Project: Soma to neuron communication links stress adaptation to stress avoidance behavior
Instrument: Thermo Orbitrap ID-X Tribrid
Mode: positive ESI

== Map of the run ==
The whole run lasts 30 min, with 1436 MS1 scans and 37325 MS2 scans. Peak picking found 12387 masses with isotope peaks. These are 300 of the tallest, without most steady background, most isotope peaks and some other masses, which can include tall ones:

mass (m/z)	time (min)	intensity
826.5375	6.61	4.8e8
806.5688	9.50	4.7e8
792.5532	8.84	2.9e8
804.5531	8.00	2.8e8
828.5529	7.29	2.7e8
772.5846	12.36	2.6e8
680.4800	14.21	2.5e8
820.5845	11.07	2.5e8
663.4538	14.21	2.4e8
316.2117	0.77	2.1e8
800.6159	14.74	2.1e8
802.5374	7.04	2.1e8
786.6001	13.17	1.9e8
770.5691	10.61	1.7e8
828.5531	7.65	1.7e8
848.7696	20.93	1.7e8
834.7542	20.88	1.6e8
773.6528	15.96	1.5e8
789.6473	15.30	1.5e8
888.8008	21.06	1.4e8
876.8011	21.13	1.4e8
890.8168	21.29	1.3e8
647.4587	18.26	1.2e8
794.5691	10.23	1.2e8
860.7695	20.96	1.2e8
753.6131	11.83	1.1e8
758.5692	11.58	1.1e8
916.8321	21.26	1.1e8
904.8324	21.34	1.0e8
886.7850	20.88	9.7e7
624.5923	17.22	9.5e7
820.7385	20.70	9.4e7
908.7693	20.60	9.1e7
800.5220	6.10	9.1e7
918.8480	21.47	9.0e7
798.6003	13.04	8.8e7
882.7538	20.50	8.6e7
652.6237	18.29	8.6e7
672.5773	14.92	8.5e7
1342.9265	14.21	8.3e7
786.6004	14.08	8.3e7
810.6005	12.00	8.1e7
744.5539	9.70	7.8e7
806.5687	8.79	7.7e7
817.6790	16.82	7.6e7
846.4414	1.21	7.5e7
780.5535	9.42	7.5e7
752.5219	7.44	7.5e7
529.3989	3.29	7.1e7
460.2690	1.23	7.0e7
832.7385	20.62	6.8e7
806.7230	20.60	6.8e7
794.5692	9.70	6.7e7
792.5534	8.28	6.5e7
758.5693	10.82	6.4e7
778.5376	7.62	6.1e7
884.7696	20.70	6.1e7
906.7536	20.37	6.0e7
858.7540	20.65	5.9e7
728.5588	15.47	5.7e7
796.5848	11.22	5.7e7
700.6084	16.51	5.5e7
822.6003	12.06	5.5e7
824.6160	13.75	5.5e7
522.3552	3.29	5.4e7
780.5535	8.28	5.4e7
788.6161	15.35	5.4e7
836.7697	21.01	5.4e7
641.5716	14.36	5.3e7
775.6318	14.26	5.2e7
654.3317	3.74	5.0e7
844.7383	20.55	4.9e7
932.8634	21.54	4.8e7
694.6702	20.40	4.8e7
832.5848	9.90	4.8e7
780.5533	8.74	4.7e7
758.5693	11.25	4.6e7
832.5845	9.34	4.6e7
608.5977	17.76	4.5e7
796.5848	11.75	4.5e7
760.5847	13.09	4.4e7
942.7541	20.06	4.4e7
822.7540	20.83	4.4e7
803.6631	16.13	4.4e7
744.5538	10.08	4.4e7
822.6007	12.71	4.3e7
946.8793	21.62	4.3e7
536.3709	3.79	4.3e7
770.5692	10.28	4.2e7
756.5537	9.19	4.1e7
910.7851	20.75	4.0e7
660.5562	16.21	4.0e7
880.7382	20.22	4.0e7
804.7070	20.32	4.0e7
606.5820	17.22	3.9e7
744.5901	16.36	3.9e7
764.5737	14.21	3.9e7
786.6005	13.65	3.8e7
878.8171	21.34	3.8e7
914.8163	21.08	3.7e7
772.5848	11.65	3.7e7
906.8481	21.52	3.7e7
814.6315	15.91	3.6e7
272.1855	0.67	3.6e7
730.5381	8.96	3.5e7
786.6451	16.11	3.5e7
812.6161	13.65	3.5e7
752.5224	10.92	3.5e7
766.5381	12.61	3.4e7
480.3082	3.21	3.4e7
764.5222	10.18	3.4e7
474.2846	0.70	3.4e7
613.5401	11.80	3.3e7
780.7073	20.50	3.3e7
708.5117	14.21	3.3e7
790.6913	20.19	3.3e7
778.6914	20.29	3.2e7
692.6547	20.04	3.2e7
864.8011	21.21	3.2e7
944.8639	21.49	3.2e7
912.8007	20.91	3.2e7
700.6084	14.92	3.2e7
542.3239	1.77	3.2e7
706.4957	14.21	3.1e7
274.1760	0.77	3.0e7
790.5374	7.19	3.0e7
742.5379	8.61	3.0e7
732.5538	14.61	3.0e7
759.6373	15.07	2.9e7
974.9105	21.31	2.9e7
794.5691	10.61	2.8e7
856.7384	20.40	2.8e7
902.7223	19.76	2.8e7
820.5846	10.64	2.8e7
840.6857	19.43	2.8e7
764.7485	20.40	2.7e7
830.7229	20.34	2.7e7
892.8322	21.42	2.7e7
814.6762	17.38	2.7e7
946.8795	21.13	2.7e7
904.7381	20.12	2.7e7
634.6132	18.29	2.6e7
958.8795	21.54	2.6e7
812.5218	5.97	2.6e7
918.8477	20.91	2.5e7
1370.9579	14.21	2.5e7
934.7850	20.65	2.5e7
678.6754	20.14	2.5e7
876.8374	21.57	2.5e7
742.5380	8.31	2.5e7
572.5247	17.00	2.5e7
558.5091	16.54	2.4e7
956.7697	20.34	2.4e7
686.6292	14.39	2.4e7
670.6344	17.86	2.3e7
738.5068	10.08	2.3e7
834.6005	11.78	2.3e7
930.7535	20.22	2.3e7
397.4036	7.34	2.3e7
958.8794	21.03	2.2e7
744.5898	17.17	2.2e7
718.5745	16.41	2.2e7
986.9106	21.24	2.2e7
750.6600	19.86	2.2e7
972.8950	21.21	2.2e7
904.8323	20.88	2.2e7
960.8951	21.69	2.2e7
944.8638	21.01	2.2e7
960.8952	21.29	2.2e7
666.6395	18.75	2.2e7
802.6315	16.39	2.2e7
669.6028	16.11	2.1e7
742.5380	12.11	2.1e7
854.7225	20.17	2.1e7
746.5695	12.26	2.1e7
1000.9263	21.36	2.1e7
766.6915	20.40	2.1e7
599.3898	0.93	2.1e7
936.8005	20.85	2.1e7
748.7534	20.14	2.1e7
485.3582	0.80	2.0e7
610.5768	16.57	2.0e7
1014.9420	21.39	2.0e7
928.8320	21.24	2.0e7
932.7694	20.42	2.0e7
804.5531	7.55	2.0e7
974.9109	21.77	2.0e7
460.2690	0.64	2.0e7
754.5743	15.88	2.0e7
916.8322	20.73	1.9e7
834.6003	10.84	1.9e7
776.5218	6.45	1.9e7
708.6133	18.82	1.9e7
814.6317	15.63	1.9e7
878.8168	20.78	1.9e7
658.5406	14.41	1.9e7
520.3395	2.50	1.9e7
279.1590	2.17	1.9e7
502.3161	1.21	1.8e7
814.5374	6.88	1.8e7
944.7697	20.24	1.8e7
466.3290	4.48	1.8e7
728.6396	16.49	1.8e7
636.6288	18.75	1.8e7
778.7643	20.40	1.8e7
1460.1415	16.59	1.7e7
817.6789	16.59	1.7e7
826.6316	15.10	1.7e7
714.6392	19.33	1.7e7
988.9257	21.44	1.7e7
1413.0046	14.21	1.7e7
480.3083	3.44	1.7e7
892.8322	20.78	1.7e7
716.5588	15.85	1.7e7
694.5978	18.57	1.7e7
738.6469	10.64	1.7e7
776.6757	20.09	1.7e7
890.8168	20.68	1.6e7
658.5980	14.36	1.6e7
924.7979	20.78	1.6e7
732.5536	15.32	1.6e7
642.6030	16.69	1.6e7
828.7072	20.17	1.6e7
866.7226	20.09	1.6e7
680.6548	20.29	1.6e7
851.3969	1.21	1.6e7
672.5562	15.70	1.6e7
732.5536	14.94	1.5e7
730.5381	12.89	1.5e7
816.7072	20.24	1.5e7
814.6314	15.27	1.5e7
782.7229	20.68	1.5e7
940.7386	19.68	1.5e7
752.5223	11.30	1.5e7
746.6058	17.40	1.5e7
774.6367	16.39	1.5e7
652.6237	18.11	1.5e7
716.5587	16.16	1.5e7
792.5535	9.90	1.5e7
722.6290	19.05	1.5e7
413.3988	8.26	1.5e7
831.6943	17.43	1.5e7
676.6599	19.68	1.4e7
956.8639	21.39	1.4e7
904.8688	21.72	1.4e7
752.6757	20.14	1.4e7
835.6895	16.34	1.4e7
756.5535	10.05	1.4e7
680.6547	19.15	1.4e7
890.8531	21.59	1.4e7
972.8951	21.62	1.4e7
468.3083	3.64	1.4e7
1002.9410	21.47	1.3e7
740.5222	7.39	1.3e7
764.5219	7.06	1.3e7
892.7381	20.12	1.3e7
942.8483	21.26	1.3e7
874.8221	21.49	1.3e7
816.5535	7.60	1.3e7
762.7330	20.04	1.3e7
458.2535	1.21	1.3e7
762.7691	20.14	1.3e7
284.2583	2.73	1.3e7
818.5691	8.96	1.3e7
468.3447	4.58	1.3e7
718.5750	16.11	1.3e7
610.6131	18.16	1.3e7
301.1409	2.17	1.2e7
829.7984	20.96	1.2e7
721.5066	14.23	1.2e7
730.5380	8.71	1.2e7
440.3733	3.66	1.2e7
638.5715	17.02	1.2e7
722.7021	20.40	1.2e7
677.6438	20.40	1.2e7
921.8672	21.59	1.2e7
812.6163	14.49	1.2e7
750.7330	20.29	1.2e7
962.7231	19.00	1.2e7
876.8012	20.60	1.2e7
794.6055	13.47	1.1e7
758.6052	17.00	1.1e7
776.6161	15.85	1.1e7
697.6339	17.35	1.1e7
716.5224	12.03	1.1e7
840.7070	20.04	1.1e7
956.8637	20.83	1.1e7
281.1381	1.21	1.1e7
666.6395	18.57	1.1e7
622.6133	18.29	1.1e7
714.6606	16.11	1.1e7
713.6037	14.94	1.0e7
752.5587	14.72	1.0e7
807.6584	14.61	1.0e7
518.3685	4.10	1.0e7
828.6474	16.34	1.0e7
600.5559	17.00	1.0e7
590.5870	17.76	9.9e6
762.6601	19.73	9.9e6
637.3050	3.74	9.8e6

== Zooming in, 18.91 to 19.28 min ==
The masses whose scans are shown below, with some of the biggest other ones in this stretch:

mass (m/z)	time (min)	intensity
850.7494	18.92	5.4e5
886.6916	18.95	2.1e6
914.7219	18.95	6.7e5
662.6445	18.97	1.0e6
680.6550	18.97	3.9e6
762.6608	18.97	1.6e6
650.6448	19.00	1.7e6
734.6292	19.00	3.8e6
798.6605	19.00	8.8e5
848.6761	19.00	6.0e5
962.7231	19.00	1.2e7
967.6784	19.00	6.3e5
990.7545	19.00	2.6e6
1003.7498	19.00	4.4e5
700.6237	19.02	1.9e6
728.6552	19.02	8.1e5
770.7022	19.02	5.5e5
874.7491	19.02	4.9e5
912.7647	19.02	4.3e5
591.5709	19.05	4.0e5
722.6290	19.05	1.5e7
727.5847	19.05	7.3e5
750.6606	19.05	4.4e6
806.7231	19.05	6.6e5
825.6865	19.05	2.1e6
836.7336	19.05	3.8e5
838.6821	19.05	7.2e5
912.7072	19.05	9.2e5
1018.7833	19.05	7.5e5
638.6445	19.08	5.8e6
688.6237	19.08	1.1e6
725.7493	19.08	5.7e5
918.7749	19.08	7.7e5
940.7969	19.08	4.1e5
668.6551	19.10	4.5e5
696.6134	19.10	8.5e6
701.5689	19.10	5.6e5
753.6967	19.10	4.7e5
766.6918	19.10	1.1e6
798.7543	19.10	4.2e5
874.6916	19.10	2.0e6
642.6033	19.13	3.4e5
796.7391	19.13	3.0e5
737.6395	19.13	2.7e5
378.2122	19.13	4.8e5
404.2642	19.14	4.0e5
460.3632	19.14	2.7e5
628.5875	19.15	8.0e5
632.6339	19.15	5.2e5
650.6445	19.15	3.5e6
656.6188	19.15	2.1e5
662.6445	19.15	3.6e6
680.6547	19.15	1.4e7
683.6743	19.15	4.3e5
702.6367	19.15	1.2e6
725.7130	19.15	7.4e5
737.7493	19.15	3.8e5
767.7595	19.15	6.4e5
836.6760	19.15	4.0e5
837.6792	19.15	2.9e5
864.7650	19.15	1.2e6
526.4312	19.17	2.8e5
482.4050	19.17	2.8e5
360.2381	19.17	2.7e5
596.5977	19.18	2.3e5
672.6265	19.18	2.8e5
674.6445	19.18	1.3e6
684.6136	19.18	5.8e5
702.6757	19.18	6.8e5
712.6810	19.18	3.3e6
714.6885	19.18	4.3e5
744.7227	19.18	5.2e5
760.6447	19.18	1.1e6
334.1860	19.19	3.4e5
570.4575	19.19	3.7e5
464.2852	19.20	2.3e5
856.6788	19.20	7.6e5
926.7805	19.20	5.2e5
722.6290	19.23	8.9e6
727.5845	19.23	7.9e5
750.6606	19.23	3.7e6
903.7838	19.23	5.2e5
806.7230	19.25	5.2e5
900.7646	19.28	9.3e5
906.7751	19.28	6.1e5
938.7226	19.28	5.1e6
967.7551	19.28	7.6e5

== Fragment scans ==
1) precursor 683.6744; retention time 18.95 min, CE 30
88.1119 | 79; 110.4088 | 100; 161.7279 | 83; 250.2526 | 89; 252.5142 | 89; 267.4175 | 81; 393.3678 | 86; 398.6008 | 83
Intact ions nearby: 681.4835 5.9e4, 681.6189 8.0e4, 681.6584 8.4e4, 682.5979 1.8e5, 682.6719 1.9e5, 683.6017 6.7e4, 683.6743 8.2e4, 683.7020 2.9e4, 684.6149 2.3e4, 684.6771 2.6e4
Tentative composition C43H88NO4+. The selected precursor is its M+1 isotope peak. The spectrum may be mixed.

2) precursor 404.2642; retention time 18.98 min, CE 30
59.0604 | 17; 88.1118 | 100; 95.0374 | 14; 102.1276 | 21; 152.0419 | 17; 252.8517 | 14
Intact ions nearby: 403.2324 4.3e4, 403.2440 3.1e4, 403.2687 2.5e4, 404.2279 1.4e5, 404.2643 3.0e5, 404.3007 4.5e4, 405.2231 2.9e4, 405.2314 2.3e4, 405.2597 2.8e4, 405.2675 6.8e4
Tentative composition C20H38NO7+. A better scan would help confirm this. (p = 0.83).
Assigned peaks:
m/z 88.1118 C5H14N+
m/z 95.0374 C5H5NO+•
m/z 102.1276 C6H16N+

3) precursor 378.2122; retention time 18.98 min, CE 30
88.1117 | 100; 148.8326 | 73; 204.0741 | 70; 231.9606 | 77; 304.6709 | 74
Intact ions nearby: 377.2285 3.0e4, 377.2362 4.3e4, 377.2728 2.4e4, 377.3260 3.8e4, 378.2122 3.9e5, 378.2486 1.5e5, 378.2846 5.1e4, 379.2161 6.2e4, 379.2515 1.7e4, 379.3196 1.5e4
Composition C17H32NO8+; not identified further. A better scan would help confirm this. Much of the strong signal is not assigned to this ion.

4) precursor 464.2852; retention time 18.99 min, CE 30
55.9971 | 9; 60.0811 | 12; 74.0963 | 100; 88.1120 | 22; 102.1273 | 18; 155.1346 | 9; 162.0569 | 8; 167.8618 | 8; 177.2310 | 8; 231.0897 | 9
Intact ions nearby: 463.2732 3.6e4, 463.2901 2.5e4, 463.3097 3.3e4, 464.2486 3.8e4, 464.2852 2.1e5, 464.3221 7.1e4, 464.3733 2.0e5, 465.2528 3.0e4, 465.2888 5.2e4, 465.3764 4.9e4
Tentative composition C22H42NO9+. Another ion of the same compound would help confirm this. (p = 0.71) The spectrum may be mixed.
Assigned peaks:
m/z 60.0811 C3H10N+
m/z 74.0963 C4H12N+
m/z 88.1120 C5H14N+
m/z 102.1273 C6H16N+

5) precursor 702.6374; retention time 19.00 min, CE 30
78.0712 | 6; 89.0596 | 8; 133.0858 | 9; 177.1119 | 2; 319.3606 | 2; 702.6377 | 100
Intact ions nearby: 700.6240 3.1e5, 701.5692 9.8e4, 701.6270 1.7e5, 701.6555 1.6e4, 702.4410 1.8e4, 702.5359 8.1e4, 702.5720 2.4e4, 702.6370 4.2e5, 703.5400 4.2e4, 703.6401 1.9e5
Likely the lipid Cer 43:1;O3 (C43H85NO4, [M+Na]+). Another ion of the same compound would help confirm this. (p = 0.82)

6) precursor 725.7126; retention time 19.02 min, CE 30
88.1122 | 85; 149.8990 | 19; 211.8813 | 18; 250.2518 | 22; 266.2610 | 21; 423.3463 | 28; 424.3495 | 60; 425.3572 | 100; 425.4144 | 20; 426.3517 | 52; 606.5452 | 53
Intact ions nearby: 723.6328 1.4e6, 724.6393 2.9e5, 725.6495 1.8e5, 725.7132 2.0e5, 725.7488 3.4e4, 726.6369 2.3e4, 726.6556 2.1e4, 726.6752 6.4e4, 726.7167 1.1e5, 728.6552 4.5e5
Tentative composition C45H93N2O4+. A better scan would help confirm this. Much of the strong signal is not assigned to this ion. The spectrum may be mixed.

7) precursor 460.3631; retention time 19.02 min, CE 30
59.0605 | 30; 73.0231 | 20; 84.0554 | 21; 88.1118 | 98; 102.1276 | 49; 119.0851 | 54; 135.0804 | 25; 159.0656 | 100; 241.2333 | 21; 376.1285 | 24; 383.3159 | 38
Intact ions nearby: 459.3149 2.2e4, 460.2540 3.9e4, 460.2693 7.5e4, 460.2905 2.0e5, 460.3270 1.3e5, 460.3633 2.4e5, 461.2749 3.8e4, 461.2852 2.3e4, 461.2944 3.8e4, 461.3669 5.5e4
Tentative composition C25H50NO6+. (p = 0.80) The spectrum may be mixed.
Assigned peaks:
m/z 119.0851 C9H11+
m/z 135.0804 C9H11O+
m/z 159.0656 C7H11O4+
m/z 383.3159 C23H43O4+ loss of C2H7NO2

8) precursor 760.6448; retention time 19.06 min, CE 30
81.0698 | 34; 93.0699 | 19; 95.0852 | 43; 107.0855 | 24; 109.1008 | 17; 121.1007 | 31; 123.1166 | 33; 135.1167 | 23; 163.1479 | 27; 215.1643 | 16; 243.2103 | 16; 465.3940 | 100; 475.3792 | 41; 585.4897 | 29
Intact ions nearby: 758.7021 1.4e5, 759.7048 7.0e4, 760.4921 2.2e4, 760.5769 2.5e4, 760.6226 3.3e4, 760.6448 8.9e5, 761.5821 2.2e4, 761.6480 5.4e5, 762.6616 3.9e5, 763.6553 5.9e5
[M+NH4]+ of TG 44:4, C47H82O6 (rule-based lipid annotation). Only the total of carbons and double bonds is known.
Assigned peaks:
m/z 81.0698 C6H9+
m/z 93.0699 C7H9+
m/z 95.0852 C7H11+
m/z 107.0855 C8H11+
m/z 109.1008 C8H13+
m/z 121.1007 C9H13+
m/z 123.1166 C9H15+
m/z 135.1167 C10H15+
m/z 163.1479 C12H19+
m/z 215.1643 C12H23O3+
m/z 243.2103 C18H27+
m/z 465.3940 C29H53O4+

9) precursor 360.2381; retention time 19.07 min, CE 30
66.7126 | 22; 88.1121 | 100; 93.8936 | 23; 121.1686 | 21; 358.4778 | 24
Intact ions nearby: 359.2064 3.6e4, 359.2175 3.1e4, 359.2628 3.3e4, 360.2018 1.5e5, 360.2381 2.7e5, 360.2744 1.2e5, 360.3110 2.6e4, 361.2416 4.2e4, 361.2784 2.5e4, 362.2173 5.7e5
Tentative composition C18H34NO6+. A better scan would help confirm this. (p = 0.84) The spectrum may be mixed.
Assigned peaks:
m/z 88.1121 C5H14N+

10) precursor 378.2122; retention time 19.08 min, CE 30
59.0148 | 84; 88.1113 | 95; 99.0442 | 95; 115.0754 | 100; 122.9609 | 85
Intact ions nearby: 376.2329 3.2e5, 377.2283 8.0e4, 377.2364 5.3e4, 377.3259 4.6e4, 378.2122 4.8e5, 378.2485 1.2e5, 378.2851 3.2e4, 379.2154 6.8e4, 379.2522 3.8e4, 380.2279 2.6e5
Composition C17H32NO8+; not identified further. A better scan would help confirm this. (p = 0.94).
Assigned peaks:
m/z 99.0442 C5H7O2+
m/z 115.0754 C6H11O2+

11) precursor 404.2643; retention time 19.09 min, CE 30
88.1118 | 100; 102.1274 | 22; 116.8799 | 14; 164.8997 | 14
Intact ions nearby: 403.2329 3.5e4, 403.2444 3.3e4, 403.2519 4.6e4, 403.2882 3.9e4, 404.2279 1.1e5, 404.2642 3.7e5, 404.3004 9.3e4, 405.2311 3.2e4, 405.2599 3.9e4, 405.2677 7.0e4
Tentative composition C20H38NO7+. A better scan would help confirm this. (p = 0.83).
Assigned peaks:
m/z 88.1118 C5H14N+
m/z 102.1274 C6H16N+

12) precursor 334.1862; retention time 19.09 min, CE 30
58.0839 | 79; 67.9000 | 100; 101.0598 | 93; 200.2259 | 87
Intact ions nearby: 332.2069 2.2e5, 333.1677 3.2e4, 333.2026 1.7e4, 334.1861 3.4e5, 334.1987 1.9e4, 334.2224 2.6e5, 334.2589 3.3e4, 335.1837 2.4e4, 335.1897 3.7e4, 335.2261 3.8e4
Composition C15H28NO7+; not identified further. A better scan would help confirm this. Much of the strong signal is not assigned to this ion.

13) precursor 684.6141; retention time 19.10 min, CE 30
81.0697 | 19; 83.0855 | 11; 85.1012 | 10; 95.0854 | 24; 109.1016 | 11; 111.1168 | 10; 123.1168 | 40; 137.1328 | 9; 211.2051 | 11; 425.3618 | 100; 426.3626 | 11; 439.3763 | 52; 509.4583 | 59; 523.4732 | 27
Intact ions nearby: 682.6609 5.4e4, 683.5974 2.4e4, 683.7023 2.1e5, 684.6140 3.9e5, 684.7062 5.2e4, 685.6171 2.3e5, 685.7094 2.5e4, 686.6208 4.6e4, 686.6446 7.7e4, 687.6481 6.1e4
Lipid: TG 38:0 (C41H78O6, [M+NH4]+).
Assigned peaks:
m/z 81.0697 C6H9+
m/z 83.0855 C6H11+
m/z 85.1012 C6H13+
m/z 95.0854 C7H11+
m/z 109.1016 C8H13+
m/z 111.1168 C8H15+
m/z 123.1168 C9H15+
m/z 137.1328 C10H17+
m/z 211.2051 C14H27O+
m/z 425.3618 C26H49O4+
m/z 439.3763 C27H51O4+

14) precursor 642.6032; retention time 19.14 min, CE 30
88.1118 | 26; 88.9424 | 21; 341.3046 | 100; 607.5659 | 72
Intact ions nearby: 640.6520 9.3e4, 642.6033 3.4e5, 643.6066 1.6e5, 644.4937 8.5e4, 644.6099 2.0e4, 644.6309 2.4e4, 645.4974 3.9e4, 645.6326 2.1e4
Composition C39H80NO5+; not identified further. (p = 1.00). Likely class: Glycerolipids.
Assigned peaks:
m/z 341.3046 C21H41O3+
m/z 607.5659 C39H75O4+ loss of H2O + NH3

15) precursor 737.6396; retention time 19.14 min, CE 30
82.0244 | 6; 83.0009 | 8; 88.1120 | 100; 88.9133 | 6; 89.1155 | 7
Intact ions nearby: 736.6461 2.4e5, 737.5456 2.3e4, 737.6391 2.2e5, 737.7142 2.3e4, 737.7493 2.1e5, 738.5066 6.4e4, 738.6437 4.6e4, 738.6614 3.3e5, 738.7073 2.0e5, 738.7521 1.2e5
Tentative composition C44H85N2O6+. Another ion of the same compound would help confirm this. (p = 0.58) The spectrum may be mixed.
Assigned peaks:
m/z 88.1120 C5H14N+

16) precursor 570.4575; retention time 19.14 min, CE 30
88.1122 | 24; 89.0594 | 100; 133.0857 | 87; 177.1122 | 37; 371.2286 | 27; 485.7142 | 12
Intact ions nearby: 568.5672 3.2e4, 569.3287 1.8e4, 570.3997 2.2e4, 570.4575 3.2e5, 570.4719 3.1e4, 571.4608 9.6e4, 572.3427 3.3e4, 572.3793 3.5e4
Composition C29H64NO9+; not identified further. (p = 0.97).
Assigned peaks:
m/z 89.0594 C4H9O2+
m/z 133.0857 C6H13O3+
m/z 177.1122 C8H17O4+

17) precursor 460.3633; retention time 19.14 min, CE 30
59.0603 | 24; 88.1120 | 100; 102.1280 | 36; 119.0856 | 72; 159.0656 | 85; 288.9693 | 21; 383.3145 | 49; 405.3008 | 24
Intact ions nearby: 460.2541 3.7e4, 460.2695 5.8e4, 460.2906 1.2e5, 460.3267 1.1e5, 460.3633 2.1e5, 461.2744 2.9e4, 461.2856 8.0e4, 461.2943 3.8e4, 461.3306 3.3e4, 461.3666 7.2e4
Composition C25H50NO6+; not identified further. (p = 0.96).
Assigned peaks:
m/z 119.0856 C9H11+
m/z 159.0656 C7H11O4+
m/z 383.3145 C23H43O4+ loss of C2H7NO2

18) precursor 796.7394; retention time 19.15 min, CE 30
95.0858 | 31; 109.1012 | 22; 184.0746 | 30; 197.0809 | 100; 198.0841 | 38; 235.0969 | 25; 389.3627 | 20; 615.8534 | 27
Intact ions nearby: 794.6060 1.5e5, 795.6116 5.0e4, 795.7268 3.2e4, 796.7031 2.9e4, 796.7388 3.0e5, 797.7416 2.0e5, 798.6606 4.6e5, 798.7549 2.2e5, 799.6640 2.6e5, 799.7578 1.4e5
Tentative composition C49H98NO6+.
Assigned peaks:
m/z 95.0858 C7H11+
m/z 109.1012 C8H13+
m/z 197.0809 C10H13O4+
m/z 389.3627 C23H49O4+

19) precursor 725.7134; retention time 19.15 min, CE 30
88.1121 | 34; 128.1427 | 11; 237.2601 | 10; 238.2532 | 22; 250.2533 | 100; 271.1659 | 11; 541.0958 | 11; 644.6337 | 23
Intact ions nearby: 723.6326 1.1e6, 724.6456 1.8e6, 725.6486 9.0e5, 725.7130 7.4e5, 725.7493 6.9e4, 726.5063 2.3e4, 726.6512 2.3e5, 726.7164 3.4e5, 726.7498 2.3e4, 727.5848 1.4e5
C45H93N2O4+; most likely C45H89NO4 as [M+NH4]+. No structure assigned. (p = 0.75) The spectrum may be mixed.
Assigned peaks:
m/z 88.1121 C5H14N+
m/z 128.1427 C8H18N+
m/z 238.2532 C16H32N+
m/z 250.2533 C17H32N+
m/z 644.6337 C43H82NO2+

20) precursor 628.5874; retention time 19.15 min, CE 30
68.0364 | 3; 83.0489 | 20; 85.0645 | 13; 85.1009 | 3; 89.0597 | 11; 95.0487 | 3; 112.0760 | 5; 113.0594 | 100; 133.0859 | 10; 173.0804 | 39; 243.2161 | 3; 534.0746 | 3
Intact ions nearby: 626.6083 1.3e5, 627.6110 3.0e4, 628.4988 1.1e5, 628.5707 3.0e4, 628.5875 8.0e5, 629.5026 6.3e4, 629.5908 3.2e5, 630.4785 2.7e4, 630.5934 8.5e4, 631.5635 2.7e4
Tentative composition C38H78NO5+. (p = 0.79).
Assigned peaks:
m/z 83.0489 C5H7O+
m/z 85.0645 C5H9O+
m/z 113.0594 C6H9O2+
m/z 173.0804 C8H13O4+

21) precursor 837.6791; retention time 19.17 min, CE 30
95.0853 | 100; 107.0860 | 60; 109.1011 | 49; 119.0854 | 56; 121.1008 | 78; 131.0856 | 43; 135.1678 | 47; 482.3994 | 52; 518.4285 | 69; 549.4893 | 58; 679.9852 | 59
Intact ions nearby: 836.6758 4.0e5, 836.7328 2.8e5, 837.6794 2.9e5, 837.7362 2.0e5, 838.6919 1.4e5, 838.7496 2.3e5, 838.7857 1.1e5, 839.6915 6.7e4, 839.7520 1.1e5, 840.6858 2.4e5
Tentative composition C53H90NO6+. (p = 0.90) Likely class: Glycerolipids. The selected precursor is its M+1 isotope peak.

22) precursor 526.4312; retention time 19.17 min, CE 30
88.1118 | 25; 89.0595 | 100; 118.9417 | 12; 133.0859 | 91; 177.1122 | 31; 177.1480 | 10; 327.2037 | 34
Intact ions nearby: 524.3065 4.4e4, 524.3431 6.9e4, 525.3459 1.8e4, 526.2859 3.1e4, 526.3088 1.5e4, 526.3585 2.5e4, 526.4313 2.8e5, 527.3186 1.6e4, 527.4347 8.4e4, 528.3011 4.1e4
Composition C27H60NO8+; not identified further. (p = 0.99).
Assigned peaks:
m/z 177.1480 C9H21O3+

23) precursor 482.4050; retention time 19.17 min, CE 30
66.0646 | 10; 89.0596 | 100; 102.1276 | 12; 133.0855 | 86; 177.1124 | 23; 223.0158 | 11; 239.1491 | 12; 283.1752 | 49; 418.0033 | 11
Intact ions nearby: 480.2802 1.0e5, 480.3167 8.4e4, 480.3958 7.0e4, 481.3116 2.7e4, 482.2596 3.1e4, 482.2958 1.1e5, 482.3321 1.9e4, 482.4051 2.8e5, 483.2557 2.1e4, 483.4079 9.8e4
C25H56NO7+; most likely C25H52O7 as [M+NH4]+. No structure assigned. (p = 0.92). Likely class: Organooxygen compounds.
Assigned peaks:
m/z 239.1491 C10H23O6+
m/z 283.1752 C12H27O7+
Structure candidates for C25H52O7 [M+NH4]+, most likely first:
CCCCCCCCCCCCCOCCOCCOCCOCCOCCOCCO (0.28)
CCCCCCCCCCCC(C)OCCOCCOCCOCCOCCOCCO (in silico) (0.06)
other (0.66)

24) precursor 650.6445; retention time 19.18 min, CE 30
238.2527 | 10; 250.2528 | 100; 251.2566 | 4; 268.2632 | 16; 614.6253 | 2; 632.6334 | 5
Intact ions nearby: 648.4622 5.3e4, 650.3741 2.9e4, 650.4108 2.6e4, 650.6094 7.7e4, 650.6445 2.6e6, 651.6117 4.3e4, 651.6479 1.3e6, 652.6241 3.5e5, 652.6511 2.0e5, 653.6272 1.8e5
C42H84NO3+; most likely C42H83NO3 as [M+H]+. No structure assigned. (p = 0.99).
Assigned peaks:
m/z 238.2527 C16H32N+
m/z 250.2528 C17H32N+
m/z 268.2632 C17H34NO+
m/z 632.6334 C42H82NO2+ loss of H2O

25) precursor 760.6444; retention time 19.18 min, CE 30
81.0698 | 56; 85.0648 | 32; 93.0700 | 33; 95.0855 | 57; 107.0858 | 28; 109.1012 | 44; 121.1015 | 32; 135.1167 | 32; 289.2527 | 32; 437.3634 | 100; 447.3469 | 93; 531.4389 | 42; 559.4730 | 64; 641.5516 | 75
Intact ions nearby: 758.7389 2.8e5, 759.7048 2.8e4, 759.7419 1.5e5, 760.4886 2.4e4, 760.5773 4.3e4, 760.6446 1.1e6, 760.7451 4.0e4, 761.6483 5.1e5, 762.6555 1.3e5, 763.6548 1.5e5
Composition C47H86NO6+; not identified further. (p = 0.97). Likely class: Glycerolipids.
Assigned peaks:
m/z 81.0698 C6H9+
m/z 85.0648 C5H9O+
m/z 93.0700 C7H9+
m/z 95.0855 C7H11+
m/z 107.0858 C8H11+
m/z 109.1012 C8H13+
m/z 121.1015 C9H13+
m/z 135.1167 C10H15+
m/z 289.2527 C20H33O+
m/z 447.3469 C28H47O4+
m/z 531.4389 C34H59O4+
m/z 641.5516 C45H71NO+•

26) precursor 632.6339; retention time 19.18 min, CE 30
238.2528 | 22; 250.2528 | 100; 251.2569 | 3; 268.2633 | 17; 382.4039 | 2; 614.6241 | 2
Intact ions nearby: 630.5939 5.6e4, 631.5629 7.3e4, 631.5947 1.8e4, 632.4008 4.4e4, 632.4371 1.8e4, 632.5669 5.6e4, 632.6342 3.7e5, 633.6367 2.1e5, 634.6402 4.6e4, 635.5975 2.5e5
Appears at about the same time as scan 24, and the two masses fit one molecule, C42H83NO3, as [M+H]+ there and [M+H-H2O]+ here. The ion is then C42H82NO2+.
Assigned peaks:
m/z 238.2528 C16H32N+
m/z 250.2528 C17H32N+
m/z 268.2633 C17H34NO+

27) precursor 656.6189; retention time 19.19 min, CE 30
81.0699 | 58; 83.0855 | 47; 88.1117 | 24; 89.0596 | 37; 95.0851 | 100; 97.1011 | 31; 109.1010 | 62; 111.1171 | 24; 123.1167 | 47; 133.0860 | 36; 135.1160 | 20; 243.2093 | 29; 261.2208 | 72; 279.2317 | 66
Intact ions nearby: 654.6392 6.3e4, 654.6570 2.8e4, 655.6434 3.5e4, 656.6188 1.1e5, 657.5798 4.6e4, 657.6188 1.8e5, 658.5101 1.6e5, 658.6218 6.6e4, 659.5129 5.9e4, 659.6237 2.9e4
By mass alone: 133.0860 C6H13O3+, 123.1167 C9H15+, 111.1171 C8H15+, 109.1010 C8H13+, 97.1011 C7H13+, 95.0851 C7H11+, 89.0596 C4H9O2+, 88.1117 C5H14N+, 83.0855 C6H11+, 81.0699 C6H9+. Possible markers: 133.0860 (polyethylene glycol unit), 89.0596 (polyethylene glycol unit).

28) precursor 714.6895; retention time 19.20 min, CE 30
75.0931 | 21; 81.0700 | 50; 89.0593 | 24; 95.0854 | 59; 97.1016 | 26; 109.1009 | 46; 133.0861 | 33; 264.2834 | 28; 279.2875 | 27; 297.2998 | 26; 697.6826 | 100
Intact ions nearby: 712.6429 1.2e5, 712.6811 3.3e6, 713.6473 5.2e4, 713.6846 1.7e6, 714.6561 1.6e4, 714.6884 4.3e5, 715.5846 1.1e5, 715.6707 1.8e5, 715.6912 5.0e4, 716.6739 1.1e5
By mass alone: 133.0861 C6H13O3+, 109.1009 C8H13+, 95.0854 C7H11+, 89.0593 C4H9O2+, 81.0700 C6H9+. Possible markers: 133.0861 (polyethylene glycol unit), 89.0593 (polyethylene glycol unit).

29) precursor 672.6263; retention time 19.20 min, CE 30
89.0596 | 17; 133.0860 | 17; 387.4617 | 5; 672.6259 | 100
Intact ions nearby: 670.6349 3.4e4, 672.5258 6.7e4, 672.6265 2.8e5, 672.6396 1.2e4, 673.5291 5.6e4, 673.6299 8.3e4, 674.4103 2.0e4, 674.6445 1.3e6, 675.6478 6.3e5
Comes out with scan 24, and together they fit one molecule, C42H83NO3, as [M+H]+ there and [M+Na]+ here. [M+Na]+ of Cer 42:1;O2, C42H83NO3. Another ion of the same compound would help confirm this. (p = 0.90)

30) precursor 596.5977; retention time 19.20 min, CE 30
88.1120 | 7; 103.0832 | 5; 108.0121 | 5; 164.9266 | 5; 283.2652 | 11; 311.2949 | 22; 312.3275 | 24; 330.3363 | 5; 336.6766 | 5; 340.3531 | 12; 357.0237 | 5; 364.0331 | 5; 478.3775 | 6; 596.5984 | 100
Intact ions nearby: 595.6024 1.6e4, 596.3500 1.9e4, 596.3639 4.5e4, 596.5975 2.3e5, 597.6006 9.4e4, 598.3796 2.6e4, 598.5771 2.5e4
Tentative composition C38H78NO3+. A better scan would help confirm this.

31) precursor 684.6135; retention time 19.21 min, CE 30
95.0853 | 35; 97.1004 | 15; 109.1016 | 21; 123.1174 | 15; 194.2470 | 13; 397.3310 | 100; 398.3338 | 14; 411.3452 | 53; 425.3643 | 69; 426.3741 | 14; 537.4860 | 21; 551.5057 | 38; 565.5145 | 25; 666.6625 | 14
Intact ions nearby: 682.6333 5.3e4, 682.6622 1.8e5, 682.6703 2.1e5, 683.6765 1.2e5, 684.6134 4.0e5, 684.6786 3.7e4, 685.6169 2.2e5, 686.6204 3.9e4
Composition C41H82NO6+; not identified further. (p = 0.99).
Assigned peaks:
m/z 95.0853 C7H11+
m/z 97.1004 C7H13+
m/z 109.1016 C8H13+
m/z 123.1174 C9H15+
m/z 397.3310 C24H45O4+
m/z 411.3452 C25H47O4+
m/z 537.4860 C34H65O4+
m/z 551.5057 C38H65NO+•

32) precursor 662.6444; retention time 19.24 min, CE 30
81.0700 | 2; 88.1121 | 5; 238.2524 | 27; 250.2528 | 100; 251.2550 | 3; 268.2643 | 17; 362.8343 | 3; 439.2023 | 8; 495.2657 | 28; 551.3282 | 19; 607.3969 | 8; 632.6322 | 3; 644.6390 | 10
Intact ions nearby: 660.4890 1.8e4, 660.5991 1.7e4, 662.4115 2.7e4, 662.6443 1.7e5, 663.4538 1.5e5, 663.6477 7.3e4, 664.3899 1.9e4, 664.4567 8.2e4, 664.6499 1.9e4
C43H84NO3+; most likely C43H83NO3 as [M+H]+. No structure assigned. (p = 0.99). Likely class: Sphingolipids.
Assigned peaks:
m/z 88.1121 C5H14N+
m/z 238.2524 C16H32N+
m/z 250.2528 C17H32N+

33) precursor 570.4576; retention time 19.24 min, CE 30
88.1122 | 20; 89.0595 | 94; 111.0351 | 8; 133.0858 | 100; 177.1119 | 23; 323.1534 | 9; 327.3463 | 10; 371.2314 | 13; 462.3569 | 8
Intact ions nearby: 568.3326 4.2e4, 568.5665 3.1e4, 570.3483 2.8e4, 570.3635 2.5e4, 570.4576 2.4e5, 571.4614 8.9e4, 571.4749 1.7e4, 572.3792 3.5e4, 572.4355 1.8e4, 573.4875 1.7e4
C29H64NO9+; most likely C29H60O9 as [M+NH4]+. No structure assigned. (p = 0.93).
Assigned peaks:
m/z 89.0595 C4H9O2+
m/z 133.0858 C6H13O3+
m/z 177.1119 C8H17O4+
Structure candidates for C29H60O9 [M+NH4]+, most likely first:
CCCCCCCCCCCC(C)OCCOCCOCCOCCOCCOCCOCCOCCO (0.26)
CCCCCCCCCCCCCOCCOCCOCCOCCOCCOCCOCCOCCO (0.14)
CCCCCCCCCCC(CC)OCCOCCOCCOCCOCCOCCOCCOCCO (in silico) (0.04)
CCCCCCC(CCCCCC)OCCOCCOCCOCCOCCOCCOCCOCCO (in silico) (0.03)
other (0.53)

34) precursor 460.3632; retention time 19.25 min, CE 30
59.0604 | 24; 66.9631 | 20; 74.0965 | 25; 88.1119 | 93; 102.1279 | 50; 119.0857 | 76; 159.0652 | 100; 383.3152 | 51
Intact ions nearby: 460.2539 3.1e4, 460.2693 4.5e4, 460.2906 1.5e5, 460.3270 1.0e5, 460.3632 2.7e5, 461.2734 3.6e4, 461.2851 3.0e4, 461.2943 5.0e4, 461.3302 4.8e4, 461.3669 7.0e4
Composition C25H50NO6+; not identified further. (p = 0.96).
Assigned peaks:
m/z 119.0857 C9H11+
m/z 159.0652 C7H11O4+
m/z 383.3152 C23H43O4+ loss of C2H7NO2

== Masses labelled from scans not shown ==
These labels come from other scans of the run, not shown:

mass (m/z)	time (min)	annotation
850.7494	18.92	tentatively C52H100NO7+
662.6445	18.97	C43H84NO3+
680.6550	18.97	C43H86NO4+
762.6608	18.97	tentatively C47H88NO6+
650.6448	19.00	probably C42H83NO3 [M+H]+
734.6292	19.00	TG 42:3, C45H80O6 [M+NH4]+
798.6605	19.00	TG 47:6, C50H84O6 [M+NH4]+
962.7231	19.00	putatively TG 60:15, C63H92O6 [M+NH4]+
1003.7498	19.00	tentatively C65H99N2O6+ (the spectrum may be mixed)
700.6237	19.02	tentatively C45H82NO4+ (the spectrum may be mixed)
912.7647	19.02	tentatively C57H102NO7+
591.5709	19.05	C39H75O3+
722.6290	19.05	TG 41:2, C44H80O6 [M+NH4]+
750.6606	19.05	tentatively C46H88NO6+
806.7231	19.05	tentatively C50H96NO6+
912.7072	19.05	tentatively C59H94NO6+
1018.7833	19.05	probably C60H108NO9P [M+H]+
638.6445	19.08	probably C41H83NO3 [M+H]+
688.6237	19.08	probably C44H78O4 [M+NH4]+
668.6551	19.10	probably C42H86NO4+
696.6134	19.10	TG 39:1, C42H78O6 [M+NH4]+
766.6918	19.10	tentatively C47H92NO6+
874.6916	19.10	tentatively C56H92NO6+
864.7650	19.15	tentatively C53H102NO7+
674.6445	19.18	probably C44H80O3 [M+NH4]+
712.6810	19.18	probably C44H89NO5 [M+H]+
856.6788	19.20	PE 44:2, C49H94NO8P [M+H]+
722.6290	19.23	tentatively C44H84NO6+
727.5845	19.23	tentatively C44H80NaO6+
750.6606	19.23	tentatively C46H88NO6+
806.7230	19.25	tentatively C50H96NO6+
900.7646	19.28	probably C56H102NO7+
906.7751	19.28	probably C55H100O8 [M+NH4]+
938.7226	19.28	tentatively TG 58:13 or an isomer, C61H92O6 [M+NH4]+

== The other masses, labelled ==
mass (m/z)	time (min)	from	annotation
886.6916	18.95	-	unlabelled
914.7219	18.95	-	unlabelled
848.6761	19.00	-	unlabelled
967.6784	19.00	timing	probably [M+Na]+ of the molecule that gives 962.7231 (putatively TG 60:15)
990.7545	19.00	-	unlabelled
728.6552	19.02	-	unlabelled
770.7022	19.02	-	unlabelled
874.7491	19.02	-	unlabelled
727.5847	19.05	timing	probably [M+Na]+ of the molecule that gives 722.6290 (TG 41:2)
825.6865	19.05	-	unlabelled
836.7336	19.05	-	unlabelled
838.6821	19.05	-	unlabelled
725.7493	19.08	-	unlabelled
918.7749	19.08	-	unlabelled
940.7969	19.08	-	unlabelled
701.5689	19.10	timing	probably [M+Na]+ of the molecule that gives 696.6134 (TG 39:1)
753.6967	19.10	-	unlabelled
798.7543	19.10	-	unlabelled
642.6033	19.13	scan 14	C39H80NO5+
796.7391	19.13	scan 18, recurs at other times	tentatively C49H98NO6+ (perhaps background, or a peak's tail)
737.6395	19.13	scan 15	tentatively C44H85N2O6+ (the spectrum may be mixed)
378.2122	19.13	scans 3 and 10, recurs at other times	probably C17H32NO8+ (the spectrum may be mixed) (perhaps background, or a peak's tail)
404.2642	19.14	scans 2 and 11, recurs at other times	tentatively C20H38NO7+ (perhaps background, or a peak's tail)
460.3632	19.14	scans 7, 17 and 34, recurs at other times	tentatively C25H50NO6+ (the spectrum may be mixed) (perhaps background, or a peak's tail)
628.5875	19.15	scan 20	tentatively C38H78NO5+
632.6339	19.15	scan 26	C42H82NO2+
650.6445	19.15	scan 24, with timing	probably [M+H]+ of the molecule that gives 672.6265 (likely Cer 42:1;O2)
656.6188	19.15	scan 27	unlabelled
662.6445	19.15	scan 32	probably C43H83NO3 [M+H]+
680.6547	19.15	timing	probably [M+H]+ of the molecule that gives 702.6367 (likely Cer 43:1;O3)
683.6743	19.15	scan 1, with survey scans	probably an isotope peak of 680.6547
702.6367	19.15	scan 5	likely Cer 43:1;O3, C43H85NO4 [M+Na]+
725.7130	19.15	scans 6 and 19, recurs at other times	probably C45H89NO4 [M+NH4]+ (the spectrum may be mixed) (perhaps background, or a peak's tail)
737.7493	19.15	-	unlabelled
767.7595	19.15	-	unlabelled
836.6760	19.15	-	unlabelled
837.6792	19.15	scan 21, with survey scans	probably an isotope peak of 836.6760
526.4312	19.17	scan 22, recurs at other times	C27H60NO8+ (perhaps background, or a peak's tail)
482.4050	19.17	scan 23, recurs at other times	probably C25H52O7 [M+NH4]+ (perhaps background, or a peak's tail)
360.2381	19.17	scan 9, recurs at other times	tentatively C18H34NO6+ (the spectrum may be mixed) (perhaps background, or a peak's tail)
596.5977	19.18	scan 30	tentatively C38H78NO3+
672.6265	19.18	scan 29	likely Cer 42:1;O2, C42H83NO3 [M+Na]+
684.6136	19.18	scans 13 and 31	TG 38:0, C41H78O6 [M+NH4]+
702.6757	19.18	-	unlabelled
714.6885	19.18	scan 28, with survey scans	probably an isotope peak of 712.6810
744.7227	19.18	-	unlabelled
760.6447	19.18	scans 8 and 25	TG 44:4, C47H82O6 [M+NH4]+
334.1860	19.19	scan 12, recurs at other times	probably C15H28NO7+ (the spectrum may be mixed) (perhaps background, or a peak's tail)
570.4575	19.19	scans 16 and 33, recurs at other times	probably C29H60O9 [M+NH4]+ (perhaps background, or a peak's tail)
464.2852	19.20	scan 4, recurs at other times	tentatively C22H42NO9+ (the spectrum may be mixed) (perhaps background, or a peak's tail)
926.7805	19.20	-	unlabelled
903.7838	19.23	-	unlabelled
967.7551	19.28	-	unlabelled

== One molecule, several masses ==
- At 19.00 min, 2 masses probably come from one molecule, putatively TG 60:15 (C63H92O6): 962.7231 [M+NH4]+ and 967.6784 [M+Na]+.
- At 19.05 min, 2 masses probably come from one molecule, TG 41:2 (C44H80O6): 722.6290 [M+NH4]+ and 727.5847 [M+Na]+.
- At 19.10 min, 2 masses probably come from one molecule, TG 39:1 (C42H78O6): 696.6134 [M+NH4]+ and 701.5689 [M+Na]+.
- At 19.15 min, 2 masses probably come from one molecule, likely Cer 43:1;O3 (C43H85NO4): 702.6367 [M+Na]+ and 680.6547 [M+H]+.
- At 19.18 min, 2 masses probably come from one molecule, likely Cer 42:1;O2 (C42H83NO3): 672.6265 [M+Na]+ and 650.6445 [M+H]+.